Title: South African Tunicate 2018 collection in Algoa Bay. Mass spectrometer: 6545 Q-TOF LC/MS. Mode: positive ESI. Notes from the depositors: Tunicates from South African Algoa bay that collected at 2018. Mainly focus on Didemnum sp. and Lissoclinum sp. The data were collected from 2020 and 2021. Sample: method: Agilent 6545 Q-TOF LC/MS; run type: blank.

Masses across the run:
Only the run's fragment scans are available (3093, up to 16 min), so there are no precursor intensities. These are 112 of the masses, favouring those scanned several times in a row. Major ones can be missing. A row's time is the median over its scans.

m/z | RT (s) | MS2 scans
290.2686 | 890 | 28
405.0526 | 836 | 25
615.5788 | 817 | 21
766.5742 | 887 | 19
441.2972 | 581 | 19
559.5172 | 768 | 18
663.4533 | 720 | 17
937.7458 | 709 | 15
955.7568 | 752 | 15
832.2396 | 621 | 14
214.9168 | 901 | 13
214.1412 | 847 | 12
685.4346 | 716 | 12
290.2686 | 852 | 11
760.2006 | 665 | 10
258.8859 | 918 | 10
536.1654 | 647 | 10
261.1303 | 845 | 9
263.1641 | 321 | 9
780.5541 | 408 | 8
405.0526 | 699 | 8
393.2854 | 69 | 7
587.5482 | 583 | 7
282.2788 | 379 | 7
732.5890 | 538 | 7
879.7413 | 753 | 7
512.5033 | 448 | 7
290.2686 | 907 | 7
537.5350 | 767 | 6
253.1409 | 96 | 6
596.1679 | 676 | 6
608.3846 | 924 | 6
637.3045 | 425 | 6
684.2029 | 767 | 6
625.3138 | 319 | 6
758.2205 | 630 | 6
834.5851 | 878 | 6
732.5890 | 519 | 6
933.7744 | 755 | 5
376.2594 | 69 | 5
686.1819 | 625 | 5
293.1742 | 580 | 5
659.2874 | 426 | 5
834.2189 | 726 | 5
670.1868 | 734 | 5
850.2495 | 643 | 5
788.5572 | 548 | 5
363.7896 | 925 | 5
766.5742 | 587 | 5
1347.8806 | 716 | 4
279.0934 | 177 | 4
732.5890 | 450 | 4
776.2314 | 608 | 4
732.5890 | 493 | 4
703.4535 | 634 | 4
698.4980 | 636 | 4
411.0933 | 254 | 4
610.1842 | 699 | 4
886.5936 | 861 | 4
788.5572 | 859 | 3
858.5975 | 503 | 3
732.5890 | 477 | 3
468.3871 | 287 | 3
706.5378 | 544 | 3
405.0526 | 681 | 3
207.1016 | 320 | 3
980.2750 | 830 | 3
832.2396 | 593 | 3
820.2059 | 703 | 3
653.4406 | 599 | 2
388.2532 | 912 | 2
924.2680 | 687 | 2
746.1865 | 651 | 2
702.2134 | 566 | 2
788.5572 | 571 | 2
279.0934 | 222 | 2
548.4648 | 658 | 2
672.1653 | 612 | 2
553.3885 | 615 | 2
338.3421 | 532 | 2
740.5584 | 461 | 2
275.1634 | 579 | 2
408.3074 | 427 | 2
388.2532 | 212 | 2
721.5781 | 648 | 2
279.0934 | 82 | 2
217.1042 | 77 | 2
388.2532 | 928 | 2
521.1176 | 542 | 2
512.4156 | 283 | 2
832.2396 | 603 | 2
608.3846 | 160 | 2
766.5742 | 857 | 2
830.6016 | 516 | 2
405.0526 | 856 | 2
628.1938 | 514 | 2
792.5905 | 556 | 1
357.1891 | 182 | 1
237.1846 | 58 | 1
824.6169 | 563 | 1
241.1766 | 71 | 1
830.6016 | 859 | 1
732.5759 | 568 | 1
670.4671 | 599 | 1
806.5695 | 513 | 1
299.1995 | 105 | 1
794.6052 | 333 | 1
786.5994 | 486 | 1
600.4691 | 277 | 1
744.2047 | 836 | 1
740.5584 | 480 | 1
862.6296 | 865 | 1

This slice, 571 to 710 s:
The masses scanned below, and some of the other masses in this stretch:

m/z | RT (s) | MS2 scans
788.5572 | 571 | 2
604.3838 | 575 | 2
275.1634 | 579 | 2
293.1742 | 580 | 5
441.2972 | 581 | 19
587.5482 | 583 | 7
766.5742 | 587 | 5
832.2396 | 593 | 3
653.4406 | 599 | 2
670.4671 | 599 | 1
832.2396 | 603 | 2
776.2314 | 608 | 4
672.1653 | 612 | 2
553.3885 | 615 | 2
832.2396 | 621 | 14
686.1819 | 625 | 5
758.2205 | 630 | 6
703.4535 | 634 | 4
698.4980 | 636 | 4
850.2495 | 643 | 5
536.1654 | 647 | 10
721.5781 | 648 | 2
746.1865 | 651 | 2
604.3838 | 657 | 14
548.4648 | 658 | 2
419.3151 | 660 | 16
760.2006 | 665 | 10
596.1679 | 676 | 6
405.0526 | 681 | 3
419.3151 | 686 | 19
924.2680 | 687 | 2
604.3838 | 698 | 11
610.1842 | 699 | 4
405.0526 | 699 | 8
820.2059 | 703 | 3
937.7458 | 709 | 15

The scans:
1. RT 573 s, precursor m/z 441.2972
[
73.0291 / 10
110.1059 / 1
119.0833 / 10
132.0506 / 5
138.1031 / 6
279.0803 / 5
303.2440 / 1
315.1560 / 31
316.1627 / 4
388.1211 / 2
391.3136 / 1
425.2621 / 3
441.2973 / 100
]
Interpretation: C26H42NaO4+; most likely C26H42O4 as [M+Na]+. No structure assigned. Class: Benzene and substituted derivatives.
Peak assignments: 441.2973 = C26H42NaO4+ precursor; 316.1627 = C17H25NaO4+•; 315.1560 = C17H24NaO4+; 73.0291 = C3H5O2+

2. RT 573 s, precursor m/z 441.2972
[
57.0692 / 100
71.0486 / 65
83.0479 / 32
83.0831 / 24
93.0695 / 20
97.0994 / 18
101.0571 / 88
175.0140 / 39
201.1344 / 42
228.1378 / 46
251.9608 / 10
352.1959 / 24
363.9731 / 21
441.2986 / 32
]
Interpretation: The ion is C26H42NaO4+. This scan alone may not settle the call.

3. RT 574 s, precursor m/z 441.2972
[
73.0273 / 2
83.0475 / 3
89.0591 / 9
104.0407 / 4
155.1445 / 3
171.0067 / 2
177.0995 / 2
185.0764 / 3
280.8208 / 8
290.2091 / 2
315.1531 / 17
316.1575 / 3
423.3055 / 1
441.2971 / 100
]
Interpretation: Tentative composition C26H42NaO4+.

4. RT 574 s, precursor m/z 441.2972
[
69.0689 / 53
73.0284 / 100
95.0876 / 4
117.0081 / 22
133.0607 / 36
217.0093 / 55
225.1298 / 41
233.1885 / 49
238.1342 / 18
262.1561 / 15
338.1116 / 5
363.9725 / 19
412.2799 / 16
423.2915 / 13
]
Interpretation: C26H42NaO4+; most likely C26H42O4 as [M+Na]+. No structure assigned. This scan alone may not settle the call.
Peak assignments: 262.1561 = C16H22O3+•; 238.1342 = C17H18O+•; 233.1885 = C14H26NaO+; 73.0284 = C3H5O2+; 69.0689 = C5H9+
Ranked candidates for C26H42O4 [M+Na]+: Diisononyl phthalate, CC(C)CCCCCCOC(=O)c1ccccc1C(=O)OCCCCCCC(C)C, p=0.24; Bis(3,5,5-trimethylhexyl) phthalate, CC(CCOC(=O)c1ccccc1C(=O)OCCC(C)CC(C)(C)C)CC(C)(C)C, p=0.05; bis(2,6-dimethylheptyl) benzene-1,2-dicarboxylate, CC(C)CCCC(C)COC(=O)c1ccccc1C(=O)OCC(C)CCCC(C)C, p=0.04; CCCCC(CC)CCOC(=O)c1ccccc1C(=O)OCC(C)CCC(C)CC, p=0.04; bis(2-ethylheptyl) benzene-1,2-dicarboxylate, CCCCCC(CC)COC(=O)c1ccccc1C(=O)OCC(CC)CCCCC, p=0.03; not listed, p=0.60

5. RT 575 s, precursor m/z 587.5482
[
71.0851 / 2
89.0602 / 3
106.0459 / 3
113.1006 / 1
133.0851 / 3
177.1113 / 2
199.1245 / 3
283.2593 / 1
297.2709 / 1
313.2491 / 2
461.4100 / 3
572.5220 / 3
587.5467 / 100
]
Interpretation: Small ions: 89.0602 C4H9O2+, 71.0851 C5H11+. Commonly read as 89.0602 (polyethylene glycol unit), though other structures fit.

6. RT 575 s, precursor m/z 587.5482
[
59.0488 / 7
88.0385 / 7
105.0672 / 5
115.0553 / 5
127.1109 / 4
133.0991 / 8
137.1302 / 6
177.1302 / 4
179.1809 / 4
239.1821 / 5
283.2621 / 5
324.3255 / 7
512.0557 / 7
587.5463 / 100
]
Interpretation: Tentative composition C36H72N2NaO2+. Another ion of the same compound would help confirm this.
Peak assignments: 587.5463 = C36H72N2NaO2+ precursor; 324.3255 = C21H42NO+; 283.2621 = C18H35O2+; 127.1109 = C8H15O+; 88.0385 = C3H6NO2+; 59.0488 = C3H7O+

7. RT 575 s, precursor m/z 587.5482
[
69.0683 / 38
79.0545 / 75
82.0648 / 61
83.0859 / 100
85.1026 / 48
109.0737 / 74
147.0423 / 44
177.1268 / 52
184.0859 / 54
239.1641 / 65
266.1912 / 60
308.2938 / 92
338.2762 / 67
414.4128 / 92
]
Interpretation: Tentative composition C36H72N2NaO2+. Another ion of the same compound would help confirm this.
Peak assignments: 177.1268 = C12H17O+; 109.0737 = C4H10N2Na+; 83.0859 = C6H11+; 82.0648 = C5H8N+; 79.0545 = C6H7+

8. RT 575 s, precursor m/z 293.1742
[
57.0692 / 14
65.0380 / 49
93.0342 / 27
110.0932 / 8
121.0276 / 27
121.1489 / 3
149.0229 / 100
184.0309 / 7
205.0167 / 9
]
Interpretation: C17H25O4+; most likely C17H24O4 as [M+H]+. No structure assigned.
Peak assignments: 149.0229 = C8H5O3+; 121.0276 = C7H5O2+; 93.0342 = C6H5O+; 65.0380 = C5H5+; 57.0692 = C4H9+
Ranked candidates for C17H24O4 [M+H]+: monoisononyl phthalate, CC(C)CCCCCCOC(=O)c1ccccc1C(=O)O, p=0.12; 2-nonoxycarbonylbenzoic acid, CCCCCCCCCOC(=O)c1ccccc1C(=O)O, p=0.08; not listed, p=0.80

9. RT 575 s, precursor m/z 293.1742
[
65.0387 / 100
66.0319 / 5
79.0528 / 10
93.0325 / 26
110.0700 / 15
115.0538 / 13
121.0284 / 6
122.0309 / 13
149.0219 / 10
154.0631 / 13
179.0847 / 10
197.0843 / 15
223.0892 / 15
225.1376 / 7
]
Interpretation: C17H25O4+; most likely C17H24O4 as [M+H]+. No structure assigned.
Peak assignments: 179.0847 = C14H11+; 154.0631 = C8H10O3+•; 121.0284 = C7H5O2+; 115.0538 = C9H7+; 93.0325 = C6H5O+; 65.0387 = C5H5+
Ranked candidates for C17H24O4 [M+H]+: monoisononyl phthalate, CC(C)CCCCCCOC(=O)c1ccccc1C(=O)O, p=0.14; 2-nonoxycarbonylbenzoic acid, CCCCCCCCCOC(=O)c1ccccc1C(=O)O, p=0.10; 1-O-butyl 2-O-pentyl benzene-1,2-dicarboxylate, CCCCCOC(=O)c1ccccc1C(=O)OCCCC, p=0.04; 2-(6,6-dimethylheptoxycarbonyl)benzoic acid, CC(C)(C)CCCCCOC(=O)c1ccccc1C(=O)O, p=0.04; not listed, p=0.68

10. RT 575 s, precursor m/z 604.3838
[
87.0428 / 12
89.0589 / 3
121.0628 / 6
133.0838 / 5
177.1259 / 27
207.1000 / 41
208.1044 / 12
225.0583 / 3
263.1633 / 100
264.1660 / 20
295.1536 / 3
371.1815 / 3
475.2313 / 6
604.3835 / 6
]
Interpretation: The ion is C34H54NO8+. This scan alone may not settle the call.

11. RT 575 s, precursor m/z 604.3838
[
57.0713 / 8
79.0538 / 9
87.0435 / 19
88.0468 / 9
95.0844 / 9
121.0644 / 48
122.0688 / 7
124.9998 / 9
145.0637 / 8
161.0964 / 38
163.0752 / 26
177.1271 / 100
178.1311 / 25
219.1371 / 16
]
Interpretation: [M+NH4]+ of C34H50O8; best candidate, uncertain: Cc1cc(CCC(=O)OCCOCCOCCOC(=O)CCc2cc(C)c(O)c(C(C)(C)C)c2)cc(C(C)(C)C)c1O. Class: Benzene and substituted derivatives.
Peak assignments: 219.1371 = C14H19O2+; 177.1271 = C12H17O+; 163.0752 = C10H11O2+; 161.0964 = C11H13O+; 121.0644 = C8H9O+; 87.0435 = C4H7O2+; 79.0538 = C6H7+
Ranked candidates for C34H50O8 [M+NH4]+: Cc1cc(CCC(=O)OCCOCCOCCOC(=O)CCc2cc(C)c(O)c(C(C)(C)C)c2)cc(C(C)(C)C)c1O, p=0.70; Cc1cc(CCC(=O)OCCOCCOCCOC(=O)CCc2cc(C)c(O)c(C(C)(C)C)c2)cc(CC(C)C)c1O, p=0.03; not listed, p=0.27

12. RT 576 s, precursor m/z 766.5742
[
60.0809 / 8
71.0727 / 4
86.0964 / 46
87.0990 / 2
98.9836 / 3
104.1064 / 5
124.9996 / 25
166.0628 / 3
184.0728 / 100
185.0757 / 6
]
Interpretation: [M+H]+ of PC O-36:5, C44H80NO7P (rule-based lipid annotation).
Peak assignments: 184.0728 = C5H15NO4P+; 124.9996 = C2H6O4P+; 104.1064 = C5H14NO+; 86.0964 = C5H12N+; 60.0809 = C3H10N+

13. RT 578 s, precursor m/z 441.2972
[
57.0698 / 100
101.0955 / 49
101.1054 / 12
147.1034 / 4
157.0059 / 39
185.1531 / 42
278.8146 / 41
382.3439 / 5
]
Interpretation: The ion is C26H42NaO4+. This scan alone may not settle the call.
Peak assignments: 185.1531 = C11H21O2+; 101.0955 = C6H13O+; 57.0698 = C4H9+

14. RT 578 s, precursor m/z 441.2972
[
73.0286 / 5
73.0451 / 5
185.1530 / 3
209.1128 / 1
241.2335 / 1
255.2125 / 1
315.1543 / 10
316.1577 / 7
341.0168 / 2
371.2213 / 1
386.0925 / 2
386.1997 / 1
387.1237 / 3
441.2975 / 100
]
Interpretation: Tentative composition C26H42NaO4+.

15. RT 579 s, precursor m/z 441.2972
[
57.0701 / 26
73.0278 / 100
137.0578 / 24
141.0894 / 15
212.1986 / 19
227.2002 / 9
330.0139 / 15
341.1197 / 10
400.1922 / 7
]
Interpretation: The ion is C26H42NaO4+. This scan alone may not settle the call.
Peak assignments: 227.2002 = C14H27O2+; 141.0894 = C6H14NaO2+; 137.0578 = C6H10NaO2+; 73.0278 = C3H5O2+; 57.0701 = C4H9+

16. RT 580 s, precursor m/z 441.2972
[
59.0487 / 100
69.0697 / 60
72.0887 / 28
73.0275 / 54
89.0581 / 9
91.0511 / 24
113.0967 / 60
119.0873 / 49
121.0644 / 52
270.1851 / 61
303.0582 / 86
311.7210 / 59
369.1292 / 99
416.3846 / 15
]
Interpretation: Tentative composition C26H42NaO4+. This scan alone may not settle the call.

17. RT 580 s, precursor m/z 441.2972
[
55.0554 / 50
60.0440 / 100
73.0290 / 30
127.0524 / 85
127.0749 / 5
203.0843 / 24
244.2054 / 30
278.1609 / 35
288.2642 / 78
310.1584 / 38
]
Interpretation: The ion is C26H42NaO4+. This scan alone may not settle the call.

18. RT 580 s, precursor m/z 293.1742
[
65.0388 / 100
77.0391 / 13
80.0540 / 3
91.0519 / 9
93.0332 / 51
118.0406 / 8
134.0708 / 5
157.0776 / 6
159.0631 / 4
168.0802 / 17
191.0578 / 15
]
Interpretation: Tentative composition C17H25O4+.
Peak assignments: 93.0332 = C6H5O+; 77.0391 = C6H5+; 65.0388 = C5H5+

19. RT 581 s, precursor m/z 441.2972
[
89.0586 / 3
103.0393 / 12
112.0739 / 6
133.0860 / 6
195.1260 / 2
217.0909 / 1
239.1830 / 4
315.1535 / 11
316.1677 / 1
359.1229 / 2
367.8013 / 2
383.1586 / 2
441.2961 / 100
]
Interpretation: C26H42NaO4+; most likely C26H42O4 as [M+Na]+. No structure assigned.

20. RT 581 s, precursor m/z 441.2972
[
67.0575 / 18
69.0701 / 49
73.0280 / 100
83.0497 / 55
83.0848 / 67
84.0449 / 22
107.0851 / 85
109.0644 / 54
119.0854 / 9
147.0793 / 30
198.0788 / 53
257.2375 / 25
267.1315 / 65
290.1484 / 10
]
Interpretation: [M+Na]+ of C26H42O4; best candidate, uncertain: Maxacalcitol, C=C1C(=CC=C2CCCC3(C)C2CCC3C(C)OCCC(C)(C)O)CC(O)CC1O.
Peak assignments: 290.1484 = C15H23NaO4+•; 119.0854 = C9H11+; 109.0644 = C7H9O+; 107.0851 = C8H11+; 83.0848 = C6H11+; 83.0497 = C5H7O+; 73.0280 = C3H5O2+; 69.0701 = C5H9+
Ranked candidates for C26H42O4 [M+Na]+: Maxacalcitol, C=C1C(=CC=C2CCCC3(C)C2CCC3C(C)OCCC(C)(C)O)CC(O)CC1O, p=0.54; not listed, p=0.46

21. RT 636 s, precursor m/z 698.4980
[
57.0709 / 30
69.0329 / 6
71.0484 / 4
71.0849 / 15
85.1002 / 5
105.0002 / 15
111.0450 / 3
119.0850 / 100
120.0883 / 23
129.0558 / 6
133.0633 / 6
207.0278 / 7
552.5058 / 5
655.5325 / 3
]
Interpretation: Tentative composition C42H68NO7+. This scan alone may not settle the call.
Peak assignments: 207.0278 = C10H7O5+; 119.0850 = C9H11+; 85.1002 = C6H13+; 71.0849 = C5H11+; 71.0484 = C4H7O+; 69.0329 = C4H5O+

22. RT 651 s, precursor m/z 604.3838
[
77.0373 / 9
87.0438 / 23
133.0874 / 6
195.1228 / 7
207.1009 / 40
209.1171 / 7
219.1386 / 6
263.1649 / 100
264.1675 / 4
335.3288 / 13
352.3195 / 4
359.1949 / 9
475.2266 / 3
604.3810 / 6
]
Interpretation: Cc1cc(CCC(=O)OCCOCCOCCOC(=O)CCc2cc(C)c(O)c(C(C)(C)C)c2)cc(C(C)(C)C)c1O or a close isomer (C34H50O8, [M+NH4]+).
Peak assignments: 604.3810 = C34H54NO8+ precursor; 352.3195 = C22H42NO2+; 335.3288 = C23H43O+; 263.1649 = C16H23O3+; 219.1386 = C14H19O2+; 209.1171 = C12H17O3+; 207.1009 = C12H15O3+; 195.1228 = C8H19O5+; 87.0438 = C4H7O2+
Ranked candidates for C34H50O8 [M+NH4]+: Cc1cc(CCC(=O)OCCOCCOCCOC(=O)CCc2cc(C)c(O)c(C(C)(C)C)c2)cc(C(C)(C)C)c1O, p=0.31; Cc1cc(O)c(C(C)(C)C)cc1CCC(=O)OCCOCCOCCOC(=O)CCc1cc(C(C)(C)C)c(O)cc1C, p=0.06; Cc1cc(CCC(=O)OCCOCCOCCOC(=O)CCc2cc(C)c(O)c(CC(C)C)c2)cc(CC(C)C)c1O, p=0.03; not listed, p=0.60

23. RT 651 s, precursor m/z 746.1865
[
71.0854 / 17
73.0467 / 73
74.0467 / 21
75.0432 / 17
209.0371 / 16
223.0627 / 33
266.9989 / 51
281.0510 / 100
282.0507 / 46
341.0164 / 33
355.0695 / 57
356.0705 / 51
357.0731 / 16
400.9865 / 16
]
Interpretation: Small ions: 75.0432 C3H7O2+, 71.0854 C5H11+.

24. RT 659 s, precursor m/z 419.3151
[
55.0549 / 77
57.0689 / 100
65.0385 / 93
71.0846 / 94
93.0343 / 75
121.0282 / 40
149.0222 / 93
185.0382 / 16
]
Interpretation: Diisononyl phthalate, C26H42O4, [M+H]+, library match (level 2). SMILES CC(C)CCCCCCOC(=O)c1ccccc1C(=O)OCCCCCCC(C)C Isomers are not excluded.
Peak assignments: 121.0282 = C7H5O2+; 93.0343 = C6H5O+; 71.0846 = C5H11+; 65.0385 = C5H5+; 57.0689 = C4H9+

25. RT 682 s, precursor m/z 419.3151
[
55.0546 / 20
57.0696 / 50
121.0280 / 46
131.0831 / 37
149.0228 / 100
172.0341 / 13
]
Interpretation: C26H43O4+; most likely C26H42O4 as [M+H]+. No structure assigned.
Peak assignments: 149.0228 = C8H5O3+; 121.0280 = C7H5O2+; 57.0696 = C4H9+; 55.0546 = C4H7+
Ranked candidates for C26H42O4 [M+H]+: Diisononyl phthalate, CC(C)CCCCCCOC(=O)c1ccccc1C(=O)OCCCCCCC(C)C, p=0.25; Bis(3,5,5-trimethylhexyl) phthalate, CC(CCOC(=O)c1ccccc1C(=O)OCCC(C)CC(C)(C)C)CC(C)(C)C, p=0.09; CC(C)CCCCCCCCOC(=O)c1ccccc1C(=O)OCCCCC(C)C, p=0.09; CC(C)CCCCCCCOC(=O)c1ccccc1C(=O)OCCCCCC(C)C, p=0.07; Octyl decyl phthalate, CCCCCCCCCCOC(=O)c1ccccc1C(=O)OCCCCCCCC, p=0.05; not listed, p=0.45

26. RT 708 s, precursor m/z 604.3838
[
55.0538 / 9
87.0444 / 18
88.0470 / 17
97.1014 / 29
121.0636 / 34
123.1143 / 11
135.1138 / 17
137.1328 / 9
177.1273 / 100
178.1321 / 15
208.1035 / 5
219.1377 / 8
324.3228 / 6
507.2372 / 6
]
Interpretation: [M+NH4]+ of C34H50O8; best candidate, uncertain: Cc1cc(CCC(=O)OCCOCCOCCOC(=O)CCc2cc(C)c(O)c(C(C)(C)C)c2)cc(C(C)(C)C)c1O. Class: Benzene and substituted derivatives. This scan alone may not settle the call.
Peak assignments: 219.1377 = C14H19O2+; 177.1273 = C12H17O+; 137.1328 = C10H17+; 97.1014 = C7H13+; 87.0444 = C4H7O2+; 55.0538 = C4H7+
Ranked candidates for C34H50O8 [M+NH4]+: Cc1cc(CCC(=O)OCCOCCOCCOC(=O)CCc2cc(C)c(O)c(C(C)(C)C)c2)cc(C(C)(C)C)c1O, p=0.69; Cc1cc(O)c(C(C)(C)C)cc1CCC(=O)OCCOCCOCCOC(=O)CCc1cc(C(C)(C)C)c(O)cc1C, p=0.04; not listed, p=0.27

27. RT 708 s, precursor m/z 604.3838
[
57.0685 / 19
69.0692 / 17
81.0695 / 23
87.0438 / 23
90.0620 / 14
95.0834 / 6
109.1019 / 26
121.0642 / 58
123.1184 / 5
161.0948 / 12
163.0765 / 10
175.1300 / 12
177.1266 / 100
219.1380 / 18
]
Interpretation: [M+NH4]+ of C34H50O8; best candidate, uncertain: Cc1cc(CCC(=O)OCCOCCOCCOC(=O)CCc2cc(C)c(O)c(C(C)(C)C)c2)cc(C(C)(C)C)c1O. Class: Benzene and substituted derivatives.
Peak assignments: 219.1380 = C14H19O2+; 177.1266 = C12H17O+; 121.0642 = C8H9O+; 109.1019 = C8H13+; 87.0438 = C4H7O2+; 81.0695 = C6H9+; 69.0692 = C5H9+
Ranked candidates for C34H50O8 [M+NH4]+: Cc1cc(CCC(=O)OCCOCCOCCOC(=O)CCc2cc(C)c(O)c(C(C)(C)C)c2)cc(C(C)(C)C)c1O, p=0.67; Cc1cc(CCC(=O)OCCOCCOCCOC(=O)CCc2cc(C)c(O)c(C(C)(C)C)c2)cc(CC(C)C)c1O, p=0.03; not listed, p=0.30

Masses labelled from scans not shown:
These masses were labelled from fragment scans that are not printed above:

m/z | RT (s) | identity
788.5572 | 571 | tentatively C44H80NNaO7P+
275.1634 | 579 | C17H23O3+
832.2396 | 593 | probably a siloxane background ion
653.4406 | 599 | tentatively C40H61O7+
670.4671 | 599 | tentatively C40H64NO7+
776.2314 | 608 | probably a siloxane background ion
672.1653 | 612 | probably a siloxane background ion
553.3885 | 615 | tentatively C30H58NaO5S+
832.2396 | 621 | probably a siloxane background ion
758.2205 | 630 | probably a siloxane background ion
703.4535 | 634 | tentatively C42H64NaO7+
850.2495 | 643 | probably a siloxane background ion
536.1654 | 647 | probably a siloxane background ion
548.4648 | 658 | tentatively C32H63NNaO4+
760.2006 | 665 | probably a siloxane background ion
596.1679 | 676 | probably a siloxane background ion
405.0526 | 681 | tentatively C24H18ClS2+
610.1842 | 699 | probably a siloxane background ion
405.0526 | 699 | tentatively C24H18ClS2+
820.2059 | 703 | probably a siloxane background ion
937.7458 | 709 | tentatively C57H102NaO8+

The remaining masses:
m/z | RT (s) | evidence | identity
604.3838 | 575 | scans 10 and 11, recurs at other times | tentatively Cc1cc(CCC(=O)OCCOCCOCCOC(=O)CCc2cc(C)c(O)c(C(C)(C)C)c2)cc(C(C)(C)C)c1O, C34H50O8 [M+NH4]+, usually a lab contaminant (perhaps background, or a peak's tail)
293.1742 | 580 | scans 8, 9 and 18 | probably C17H24O4 [M+H]+
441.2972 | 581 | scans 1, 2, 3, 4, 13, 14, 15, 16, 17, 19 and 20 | tentatively Maxacalcitol, C26H42O4 [M+Na]+
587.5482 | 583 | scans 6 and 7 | tentatively C36H72N2NaO2+
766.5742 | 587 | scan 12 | PC O-36:5, C44H80NO7P [M+H]+
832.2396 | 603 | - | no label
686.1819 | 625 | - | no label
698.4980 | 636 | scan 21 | tentatively C42H68NO7+
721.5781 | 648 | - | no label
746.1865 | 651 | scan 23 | no label
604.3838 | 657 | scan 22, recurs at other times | Cc1cc(CCC(=O)OCCOCCOCCOC(=O)CCc2cc(C)c(O)c(C(C)(C)C)c2)cc(C(C)(C)C)c1O or an isomer, C34H50O8 [M+NH4]+, usually a lab contaminant (perhaps background, or a peak's tail)
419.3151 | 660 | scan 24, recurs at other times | putatively Diisononyl phthalate or an isomer, C26H42O4 [M+H]+, usually a lab contaminant (perhaps background, or a peak's tail)
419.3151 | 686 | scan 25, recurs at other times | probably C26H42O4 [M+H]+ (perhaps background, or a peak's tail)
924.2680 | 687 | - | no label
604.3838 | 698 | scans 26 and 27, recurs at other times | tentatively Cc1cc(CCC(=O)OCCOCCOCCOC(=O)CCc2cc(C)c(O)c(C(C)(C)C)c2)cc(C(C)(C)C)c1O, C34H50O8 [M+NH4]+, usually a lab contaminant (perhaps background, or a peak's tail)